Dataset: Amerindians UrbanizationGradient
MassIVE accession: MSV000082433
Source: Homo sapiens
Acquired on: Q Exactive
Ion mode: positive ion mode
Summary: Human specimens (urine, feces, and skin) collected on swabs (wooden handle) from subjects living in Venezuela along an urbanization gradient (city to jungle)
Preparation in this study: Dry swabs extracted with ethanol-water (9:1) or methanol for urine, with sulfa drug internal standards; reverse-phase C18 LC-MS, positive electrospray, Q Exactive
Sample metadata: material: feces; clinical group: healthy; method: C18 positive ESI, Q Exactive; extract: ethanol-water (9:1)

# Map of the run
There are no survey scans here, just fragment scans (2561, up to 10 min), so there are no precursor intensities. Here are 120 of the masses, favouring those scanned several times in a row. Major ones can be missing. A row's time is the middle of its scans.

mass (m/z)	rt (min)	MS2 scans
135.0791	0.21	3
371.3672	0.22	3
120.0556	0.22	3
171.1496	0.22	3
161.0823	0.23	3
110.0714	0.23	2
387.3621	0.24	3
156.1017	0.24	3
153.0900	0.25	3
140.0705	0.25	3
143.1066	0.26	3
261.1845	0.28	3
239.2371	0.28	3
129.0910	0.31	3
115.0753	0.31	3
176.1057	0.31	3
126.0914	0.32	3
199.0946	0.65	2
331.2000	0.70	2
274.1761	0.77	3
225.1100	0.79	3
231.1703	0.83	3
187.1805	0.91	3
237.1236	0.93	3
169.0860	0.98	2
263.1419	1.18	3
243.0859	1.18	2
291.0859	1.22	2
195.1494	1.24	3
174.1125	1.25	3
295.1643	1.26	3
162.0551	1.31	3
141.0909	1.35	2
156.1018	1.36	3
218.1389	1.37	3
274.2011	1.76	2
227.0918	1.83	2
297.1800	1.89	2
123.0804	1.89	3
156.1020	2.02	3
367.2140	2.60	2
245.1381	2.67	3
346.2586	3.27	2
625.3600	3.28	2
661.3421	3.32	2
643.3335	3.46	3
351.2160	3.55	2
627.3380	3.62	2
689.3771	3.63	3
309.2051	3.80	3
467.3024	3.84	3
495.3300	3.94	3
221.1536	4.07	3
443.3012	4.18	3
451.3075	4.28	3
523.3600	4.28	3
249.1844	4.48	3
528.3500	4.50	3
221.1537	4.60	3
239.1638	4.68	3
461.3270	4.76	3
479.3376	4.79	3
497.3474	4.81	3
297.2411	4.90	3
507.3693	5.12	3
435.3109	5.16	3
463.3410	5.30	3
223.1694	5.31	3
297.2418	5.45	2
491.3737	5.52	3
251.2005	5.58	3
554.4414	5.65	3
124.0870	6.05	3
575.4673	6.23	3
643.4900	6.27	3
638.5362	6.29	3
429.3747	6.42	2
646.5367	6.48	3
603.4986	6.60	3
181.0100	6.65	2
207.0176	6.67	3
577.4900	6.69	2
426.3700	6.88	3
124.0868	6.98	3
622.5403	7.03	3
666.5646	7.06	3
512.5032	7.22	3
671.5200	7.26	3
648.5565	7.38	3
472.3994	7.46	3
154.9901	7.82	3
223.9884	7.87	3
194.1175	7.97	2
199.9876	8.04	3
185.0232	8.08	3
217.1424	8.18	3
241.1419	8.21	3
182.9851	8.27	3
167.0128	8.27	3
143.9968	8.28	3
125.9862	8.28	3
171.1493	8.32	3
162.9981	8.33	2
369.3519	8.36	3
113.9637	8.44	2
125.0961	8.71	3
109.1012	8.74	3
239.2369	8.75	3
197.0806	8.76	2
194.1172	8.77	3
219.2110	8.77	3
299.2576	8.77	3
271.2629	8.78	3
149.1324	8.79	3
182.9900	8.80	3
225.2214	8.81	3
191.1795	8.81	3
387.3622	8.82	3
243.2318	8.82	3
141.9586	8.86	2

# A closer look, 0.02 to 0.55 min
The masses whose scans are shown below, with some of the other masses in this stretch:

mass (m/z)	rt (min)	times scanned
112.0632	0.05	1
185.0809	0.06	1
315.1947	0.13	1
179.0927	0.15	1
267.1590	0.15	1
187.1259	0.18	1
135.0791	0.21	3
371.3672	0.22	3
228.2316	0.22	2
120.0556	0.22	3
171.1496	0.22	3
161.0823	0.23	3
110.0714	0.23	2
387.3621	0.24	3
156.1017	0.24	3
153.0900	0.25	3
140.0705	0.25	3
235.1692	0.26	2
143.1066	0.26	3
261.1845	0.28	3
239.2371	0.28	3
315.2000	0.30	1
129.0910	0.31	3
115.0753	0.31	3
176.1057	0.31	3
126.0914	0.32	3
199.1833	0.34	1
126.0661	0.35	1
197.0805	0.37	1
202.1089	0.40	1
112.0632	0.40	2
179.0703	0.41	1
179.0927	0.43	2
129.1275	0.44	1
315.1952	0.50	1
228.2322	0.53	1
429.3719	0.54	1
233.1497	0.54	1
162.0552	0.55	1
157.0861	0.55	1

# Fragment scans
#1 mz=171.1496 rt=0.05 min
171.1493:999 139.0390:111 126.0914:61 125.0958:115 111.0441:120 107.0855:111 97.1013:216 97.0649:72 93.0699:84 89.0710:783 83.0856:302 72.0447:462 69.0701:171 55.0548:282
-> [M+H]+ of C9H18N2O, probably 3-Cyclohexyl-1,1-dimethylurea, CN(C)C(=O)NC1CCCCC1. This scan alone may not settle the call.
Peak formulas, by exact mass: 55.0548 C4H7+; 69.0701 C5H9+; 72.0447 C3H6NO+; 83.0856 C6H11+; 89.0710 C3H9N2O+; 93.0699 C7H9+; 97.0649 C6H9O+; 97.1013 C7H13+; 107.0855 C8H11+; 125.0958 C8H13O+; 126.0914 C7H12NO+; 171.1493 precursor
Candidates for C9H18N2O [M+H]+, with the chance of each: 3-Cyclohexyl-1,1-dimethylurea, CN(C)C(=O)NC1CCCCC1 71%; N,N,4,4,6-pentamethyl-5,6-dihydro-1,3-oxazin-2-amine, CC1CC(C)(C)N=C(N(C)C)O1 4%; other 25%

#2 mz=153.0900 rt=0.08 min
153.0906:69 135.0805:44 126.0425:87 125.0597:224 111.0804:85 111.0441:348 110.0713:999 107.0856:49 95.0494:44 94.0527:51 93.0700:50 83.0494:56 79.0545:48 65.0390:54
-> Likely formula C9H12O2 ([M+H]+, ion C9H13O2+).

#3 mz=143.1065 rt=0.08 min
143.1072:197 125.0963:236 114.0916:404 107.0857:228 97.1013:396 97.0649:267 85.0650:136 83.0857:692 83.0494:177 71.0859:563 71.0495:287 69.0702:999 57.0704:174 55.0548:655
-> Likely formula C8H14O2 ([M+H]+, ion C8H15O2+).
Peak formulas, by exact mass: 55.0548 C4H7+; 57.0704 C4H9+; 69.0702 C5H9+; 71.0495 C4H7O+; 71.0859 C5H11+; 83.0494 C5H7O+; 83.0857 C6H11+; 85.0650 C5H9O+; 97.0649 C6H9O+; 97.1013 C7H13+; 107.0857 C8H11+; 125.0963 C8H13O+; 143.1072 precursor
Candidates for C8H14O2 [M+H]+, with the chance of each: CCCC1CCCC(=O)O1 10%; other 90%

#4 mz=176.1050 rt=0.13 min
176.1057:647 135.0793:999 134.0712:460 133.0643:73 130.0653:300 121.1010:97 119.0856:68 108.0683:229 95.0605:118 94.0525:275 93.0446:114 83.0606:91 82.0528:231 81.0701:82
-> Ion formula probably C9H15NNaO+. This ion alone may not settle the call.

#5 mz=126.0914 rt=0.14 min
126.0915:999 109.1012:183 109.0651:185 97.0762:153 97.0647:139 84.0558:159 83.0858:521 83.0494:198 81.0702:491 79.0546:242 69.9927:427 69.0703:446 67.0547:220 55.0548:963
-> Composition C7H12NO+; not identified further.
Peak formulas, by exact mass: 55.0548 C4H7+; 67.0547 C5H7+; 69.0703 C5H9+; 79.0546 C6H7+; 81.0702 C6H9+; 83.0494 C5H7O+; 83.0858 C6H11+; 97.0647 C6H9O+; 109.0651 C7H9O+; 126.0915 precursor

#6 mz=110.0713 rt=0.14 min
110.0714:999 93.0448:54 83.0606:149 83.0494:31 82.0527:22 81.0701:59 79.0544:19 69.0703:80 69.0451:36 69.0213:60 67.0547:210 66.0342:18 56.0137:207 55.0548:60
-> Likely formula C5H7N3 ([M+H]+, ion C5H8N3+).

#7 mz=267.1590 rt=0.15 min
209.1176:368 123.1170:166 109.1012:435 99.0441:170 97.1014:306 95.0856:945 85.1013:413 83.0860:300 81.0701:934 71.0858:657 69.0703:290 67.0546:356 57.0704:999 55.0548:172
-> Composition C15H23O4+; not identified further.
Peak formulas, by exact mass: 55.0548 C4H7+; 57.0704 C4H9+; 67.0546 C5H7+; 69.0703 C5H9+; 71.0858 C5H11+; 81.0701 C6H9+; 83.0860 C6H11+; 85.1013 C6H13+; 95.0856 C7H11+; 97.1014 C7H13+; 99.0441 C5H7O2+; 109.1012 C8H13+; 123.1170 C9H15+; 209.1176 C12H17O3+

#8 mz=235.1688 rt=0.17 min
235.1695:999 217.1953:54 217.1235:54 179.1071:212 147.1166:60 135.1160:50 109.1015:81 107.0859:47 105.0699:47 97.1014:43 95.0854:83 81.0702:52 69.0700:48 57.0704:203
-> Likely formula C15H22O2 ([M+H]+, ion C15H23O2+).
Peak formulas, by exact mass: 57.0704 C4H9+; 69.0700 C5H9+; 81.0702 C6H9+; 95.0854 C7H11+; 97.1014 C7H13+; 105.0699 C8H9+; 107.0859 C8H11+; 109.1015 C8H13+; 147.1166 C11H15+; 179.1071 C11H15O2+; 235.1695 precursor
Candidates for C15H22O2 [M+H]+, with the chance of each: 3,5-Ditert-butyl-4-hydroxybenzaldehyde, CC(C)(C)c1cc(C=O)cc(C(C)(C)C)c1O 11%; 3,5-Di-tert-butylsalicylaldehyde, CC(C)(C)c1cc(C=O)c(O)c(C(C)(C)C)c1 11%; 3,5-Di-tert-butylbenzoic acid, CC(C)(C)c1cc(C(=O)O)cc(C(C)(C)C)c1 4%; other 74%

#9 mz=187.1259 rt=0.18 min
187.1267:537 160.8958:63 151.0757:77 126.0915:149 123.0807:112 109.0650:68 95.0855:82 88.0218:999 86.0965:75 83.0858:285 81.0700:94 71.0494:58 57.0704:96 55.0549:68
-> Ion formula probably C9H19N2S+.
Peak formulas, by exact mass: 55.0549 C4H7+; 57.0704 C4H9+; 81.0700 C6H9+; 83.0858 C6H11+; 86.0965 C5H12N+; 88.0218 C3H6NS+; 95.0855 C7H11+; 187.1267 precursor
Candidates for C9H18N2S [M+H]+, with the chance of each: 3-cyclohexyl-1,1-dimethylthiourea, CN(C)C(=S)NC1CCCCC1 49%; other 51%

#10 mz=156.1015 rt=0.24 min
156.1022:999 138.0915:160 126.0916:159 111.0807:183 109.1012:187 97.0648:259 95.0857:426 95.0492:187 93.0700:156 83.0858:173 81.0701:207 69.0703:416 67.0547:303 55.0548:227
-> Composition C8H14NO2+; not identified further.
Peak formulas, by exact mass: 55.0548 C4H7+; 67.0547 C5H7+; 69.0703 C5H9+; 81.0701 C6H9+; 83.0858 C6H11+; 93.0700 C7H9+; 95.0492 C6H7O+; 95.0857 C7H11+; 97.0648 C6H9O+; 111.0807 C7H11O+; 126.0916 C7H12NO+; 138.0915 C8H12NO+; 156.1022 precursor

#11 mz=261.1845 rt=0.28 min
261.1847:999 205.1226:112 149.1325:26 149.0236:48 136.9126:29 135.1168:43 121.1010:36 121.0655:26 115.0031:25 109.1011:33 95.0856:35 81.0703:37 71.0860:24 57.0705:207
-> Composition C17H25O2+; not identified further.
Peak formulas, by exact mass: 57.0705 C4H9+; 71.0860 C5H11+; 81.0703 C6H9+; 95.0856 C7H11+; 109.1011 C8H13+; 121.0655 C8H9O+; 149.1325 C11H17+; 205.1226 C13H17O2+; 261.1847 precursor
Candidates for C17H24O2 [M+H]+, with the chance of each: 1-(3,5-ditert-butyl-4-hydroxyphenyl)prop-2-en-1-one, C=CC(=O)c1cc(C(C)(C)C)c(O)c(C(C)(C)C)c1 8%; 6,8-ditert-butyl-3,4-dihydrochromen-2-one, CC(C)(C)c1cc2c(c(C(C)(C)C)c1)OC(=O)CC2 3%; CC(=O)c1cc(C(C)(C)C)c(C=O)c(C(C)(C)C)c1 (in silico) 3%; other 86%

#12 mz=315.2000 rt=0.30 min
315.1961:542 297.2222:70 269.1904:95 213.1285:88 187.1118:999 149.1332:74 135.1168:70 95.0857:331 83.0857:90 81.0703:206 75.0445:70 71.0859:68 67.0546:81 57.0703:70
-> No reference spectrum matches. No confident formula. Low-mass fragments fit 149.1332 C11H17+, 95.0857 C7H11+, 83.0857 C6H11+, 81.0703 C6H9+, 75.0445 C3H7O2+, 71.0859 C5H11+, 67.0546 C5H7+, 57.0703 C4H9+.

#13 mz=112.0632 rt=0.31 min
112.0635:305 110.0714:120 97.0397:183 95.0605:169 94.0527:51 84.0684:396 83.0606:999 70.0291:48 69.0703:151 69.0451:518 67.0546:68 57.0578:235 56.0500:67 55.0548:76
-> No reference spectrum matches. No confident formula. Precursor loses CO to 84.0684. Low-mass fragments fit 97.0397 C4H5N2O+, 95.0605 C5H7N2+, 83.0606 C4H7N2+, 69.0451 C3H5N2+, 67.0546 C5H7+, 56.0500 C3H6N+, 55.0548 C4H7+.

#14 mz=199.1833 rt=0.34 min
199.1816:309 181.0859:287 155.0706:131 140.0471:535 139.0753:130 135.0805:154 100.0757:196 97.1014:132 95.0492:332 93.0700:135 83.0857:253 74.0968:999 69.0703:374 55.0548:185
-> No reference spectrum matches. No confident formula.

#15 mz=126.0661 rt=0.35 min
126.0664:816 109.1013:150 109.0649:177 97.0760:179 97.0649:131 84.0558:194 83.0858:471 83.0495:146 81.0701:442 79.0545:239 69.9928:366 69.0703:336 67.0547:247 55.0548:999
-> Composition C5H8N3O+; not identified further. This scan alone may not settle the call.

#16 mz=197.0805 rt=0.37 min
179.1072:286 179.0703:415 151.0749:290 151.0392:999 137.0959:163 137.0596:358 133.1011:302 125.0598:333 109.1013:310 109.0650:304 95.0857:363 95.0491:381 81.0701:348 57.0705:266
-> Likely formula C10H12O4 ([M+H]+, ion C10H13O4+).
Peak formulas, by exact mass: 57.0705 C4H9+; 81.0701 C6H9+; 95.0491 C6H7O+; 95.0857 C7H11+; 109.0650 C7H9O+; 109.1013 C8H13+; 125.0598 C7H9O2+; 137.0596 C8H9O2+; 151.0392 C8H7O3+; 151.0749 C9H11O2+; 179.0703 C10H11O3+
Candidates for C10H12O4 [M+H]+, with the chance of each: COc1ccc(O)c(C(=O)CCO)c1 (in silico) 14%; COc1ccc(C(=O)CCO)c(O)c1 (in silico) 4%; other 82%

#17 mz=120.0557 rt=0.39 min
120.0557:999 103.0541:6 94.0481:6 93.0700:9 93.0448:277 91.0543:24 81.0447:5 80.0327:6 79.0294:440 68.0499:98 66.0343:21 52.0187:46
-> Composition C6H6N3+; not identified further.
Peak formulas, by exact mass: 52.0187 C3H2N+; 66.0343 C4H4N+; 79.0294 C4H3N2+; 93.0448 C5H5N2+; 120.0557 precursor

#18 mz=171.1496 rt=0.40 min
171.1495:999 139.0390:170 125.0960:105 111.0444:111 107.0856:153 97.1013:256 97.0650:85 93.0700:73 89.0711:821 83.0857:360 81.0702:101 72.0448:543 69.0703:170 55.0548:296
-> Likely formula C9H18N2O ([M+H]+, ion C9H19N2O+). This scan alone may not settle the call.
Peak formulas, by exact mass: 55.0548 C4H7+; 69.0703 C5H9+; 72.0448 C3H6NO+; 81.0702 C6H9+; 83.0857 C6H11+; 89.0711 C3H9N2O+; 93.0700 C7H9+; 97.0650 C6H9O+; 97.1013 C7H13+; 107.0856 C8H11+; 125.0960 C8H13O+; 171.1495 precursor
Candidates for C9H18N2O [M+H]+, with the chance of each: 3-Cyclohexyl-1,1-dimethylurea, CN(C)C(=O)NC1CCCCC1 45%; other 55%

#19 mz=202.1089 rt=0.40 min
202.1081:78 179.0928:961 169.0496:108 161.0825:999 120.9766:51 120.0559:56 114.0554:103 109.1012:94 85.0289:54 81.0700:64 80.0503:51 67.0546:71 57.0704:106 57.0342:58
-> Composition C10H12N5+; not identified further. Much of the strong signal is not assigned to this ion.

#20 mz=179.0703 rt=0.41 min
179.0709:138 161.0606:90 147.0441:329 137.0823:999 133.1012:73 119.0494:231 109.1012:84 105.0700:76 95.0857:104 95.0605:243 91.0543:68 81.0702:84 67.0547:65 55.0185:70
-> Composition C10H11O3+; not identified further. Much of the strong signal is not assigned to this ion.

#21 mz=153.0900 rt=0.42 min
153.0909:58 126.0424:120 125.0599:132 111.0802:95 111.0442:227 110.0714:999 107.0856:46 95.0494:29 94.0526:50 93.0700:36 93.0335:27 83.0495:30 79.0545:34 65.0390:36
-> Likely formula C9H12O2 ([M+H]+, ion C9H13O2+).

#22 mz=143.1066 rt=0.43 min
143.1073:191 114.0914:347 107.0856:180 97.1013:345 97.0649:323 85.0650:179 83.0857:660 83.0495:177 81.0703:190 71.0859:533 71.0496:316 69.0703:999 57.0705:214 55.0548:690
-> Likely formula C8H14O2 ([M+H]+, ion C8H15O2+).
Peak formulas, by exact mass: 55.0548 C4H7+; 57.0705 C4H9+; 69.0703 C5H9+; 71.0496 C4H7O+; 71.0859 C5H11+; 81.0703 C6H9+; 83.0495 C5H7O+; 83.0857 C6H11+; 85.0650 C5H9O+; 97.0649 C6H9O+; 97.1013 C7H13+; 107.0856 C8H11+; 143.1073 precursor
Candidates for C8H14O2 [M+H]+, with the chance of each: CCCC1CCCC(=O)O1 10%; other 90%

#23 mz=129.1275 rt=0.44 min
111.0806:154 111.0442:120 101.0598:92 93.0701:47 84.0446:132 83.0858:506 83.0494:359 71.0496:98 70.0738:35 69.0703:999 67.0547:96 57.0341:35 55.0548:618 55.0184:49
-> Likely formula C8H16O ([M+H]+, ion C8H17O+).
Peak formulas, by exact mass: 55.0548 C4H7+; 67.0547 C5H7+; 69.0703 C5H9+; 71.0496 C4H7O+; 83.0858 C6H11+
Candidates for C8H16O [M+H]+, with the chance of each: 1-Octen-3-ol, C=CC(O)CCCCC 11%; 3,4-dimethylhexanal, CCC(C)C(C)CC=O 3%; other 86%

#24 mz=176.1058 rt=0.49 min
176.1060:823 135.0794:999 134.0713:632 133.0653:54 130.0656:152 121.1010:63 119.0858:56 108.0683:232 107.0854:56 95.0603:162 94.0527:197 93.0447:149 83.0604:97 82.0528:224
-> Ion formula probably C11H14NO+. This ion alone may not settle the call.

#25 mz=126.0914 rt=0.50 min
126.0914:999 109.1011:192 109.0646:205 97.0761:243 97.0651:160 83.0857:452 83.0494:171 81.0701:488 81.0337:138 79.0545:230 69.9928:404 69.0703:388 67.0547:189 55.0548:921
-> Composition C7H12NO+; not identified further.
Peak formulas, by exact mass: 55.0548 C4H7+; 67.0547 C5H7+; 69.0703 C5H9+; 79.0545 C6H7+; 81.0337 C5H5O+; 81.0701 C6H9+; 83.0494 C5H7O+; 83.0857 C6H11+; 97.0651 C6H9O+; 109.0646 C7H9O+; 126.0914 precursor

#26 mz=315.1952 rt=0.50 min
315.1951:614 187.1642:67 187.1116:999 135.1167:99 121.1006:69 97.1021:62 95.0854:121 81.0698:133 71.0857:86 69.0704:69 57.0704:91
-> Tentatively CC(C)c1ccc2c(c1)C(=O)CC1C(C)(C(=O)O)CCCC21C (C20H26O3, [M+H]+). Likely class: Prenol lipids.
Peak formulas, by exact mass: 57.0704 C4H9+; 69.0704 C5H9+; 71.0857 C5H11+; 81.0698 C6H9+; 95.0854 C7H11+; 97.1021 C7H13+; 187.1116 C13H15O+; 315.1951 precursor
Candidates for C20H26O3 [M+H]+, with the chance of each: CC(C)c1ccc2c(c1)C(=O)CC1C(C)(C(=O)O)CCCC21C 59%; CC(C)c1ccc2c(c1)C(=O)CC1C(C)(OC=O)CCCC21C 11%; CCC1(CC=C2CCCc3cc(OC)ccc32)C(=O)CCC1O 8%; COC(=O)C1(C)CCCC2(C)c3cc(C(C)=O)ccc3CCC12 6%; other 16%

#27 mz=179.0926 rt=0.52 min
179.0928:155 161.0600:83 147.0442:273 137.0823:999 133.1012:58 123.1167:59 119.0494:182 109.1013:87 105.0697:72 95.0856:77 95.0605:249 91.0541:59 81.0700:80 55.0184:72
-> Likely formula C8H10N4O ([M+H]+, ion C8H11N4O+). This scan alone may not settle the call.
Peak formulas, by exact mass: 55.0184 C3H3O+; 81.0700 C6H9+; 95.0605 C5H7N2+; 137.0823 C6H9N4+; 179.0928 precursor

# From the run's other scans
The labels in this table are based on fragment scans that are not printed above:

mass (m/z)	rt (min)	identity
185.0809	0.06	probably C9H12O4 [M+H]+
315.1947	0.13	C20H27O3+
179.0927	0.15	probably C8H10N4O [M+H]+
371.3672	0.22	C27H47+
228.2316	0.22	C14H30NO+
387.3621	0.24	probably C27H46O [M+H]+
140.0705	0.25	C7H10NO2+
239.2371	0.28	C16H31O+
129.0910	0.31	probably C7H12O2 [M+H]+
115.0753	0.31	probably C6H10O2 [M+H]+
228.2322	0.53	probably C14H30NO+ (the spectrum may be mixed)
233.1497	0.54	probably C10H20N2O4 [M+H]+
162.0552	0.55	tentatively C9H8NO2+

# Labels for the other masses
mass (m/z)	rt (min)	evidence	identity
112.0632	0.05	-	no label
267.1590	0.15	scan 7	C15H23O4+
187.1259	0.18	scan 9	tentatively C9H19N2S+
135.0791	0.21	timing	probably [M+H-H2O]+ of the molecule that gives 153.0900 (C9H12O2)
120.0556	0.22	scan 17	C6H6N3+
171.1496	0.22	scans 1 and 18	likely 3-Cyclohexyl-1,1-dimethylurea, C9H18N2O [M+H]+
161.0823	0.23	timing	probably [M+H-H2O]+ of the molecule that gives 179.0927 (C8H10N4O)
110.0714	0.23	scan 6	probably C5H7N3 [M+H]+
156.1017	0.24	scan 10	C8H14NO2+
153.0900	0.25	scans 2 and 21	probably C9H12O2 [M+H]+
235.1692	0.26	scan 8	probably C15H22O2 [M+H]+
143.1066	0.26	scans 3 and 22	probably C8H14O2 [M+H]+
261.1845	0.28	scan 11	C17H25O2+
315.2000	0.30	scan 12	no label
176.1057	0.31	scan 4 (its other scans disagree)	tentatively C9H15NNaO+
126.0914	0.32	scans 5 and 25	C7H12NO+
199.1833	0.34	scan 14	no label
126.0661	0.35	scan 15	probably C5H8N3O+
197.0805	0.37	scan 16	probably C10H12O4 [M+H]+
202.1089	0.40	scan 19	probably C10H12N5+ (the spectrum may be mixed)
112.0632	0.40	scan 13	no label
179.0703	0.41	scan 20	probably C10H11O3+ (the spectrum may be mixed)
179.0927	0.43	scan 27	probably C8H10N4O [M+H]+
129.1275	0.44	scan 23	probably C8H16O [M+H]+
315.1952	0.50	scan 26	tentatively CC(C)c1ccc2c(c1)C(=O)CC1C(C)(C(=O)O)CCCC21C, C20H26O3 [M+H]+
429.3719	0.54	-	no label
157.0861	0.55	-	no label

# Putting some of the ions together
- At 0.15 min, 2 masses probably come from one molecule, C8H10N4O: 179.0927 [M+H]+ and 161.0823 [M+H-H2O]+.
- At 0.25 min, 2 masses probably come from one molecule, C9H12O2: 153.0900 [M+H]+ and 135.0791 [M+H-H2O]+.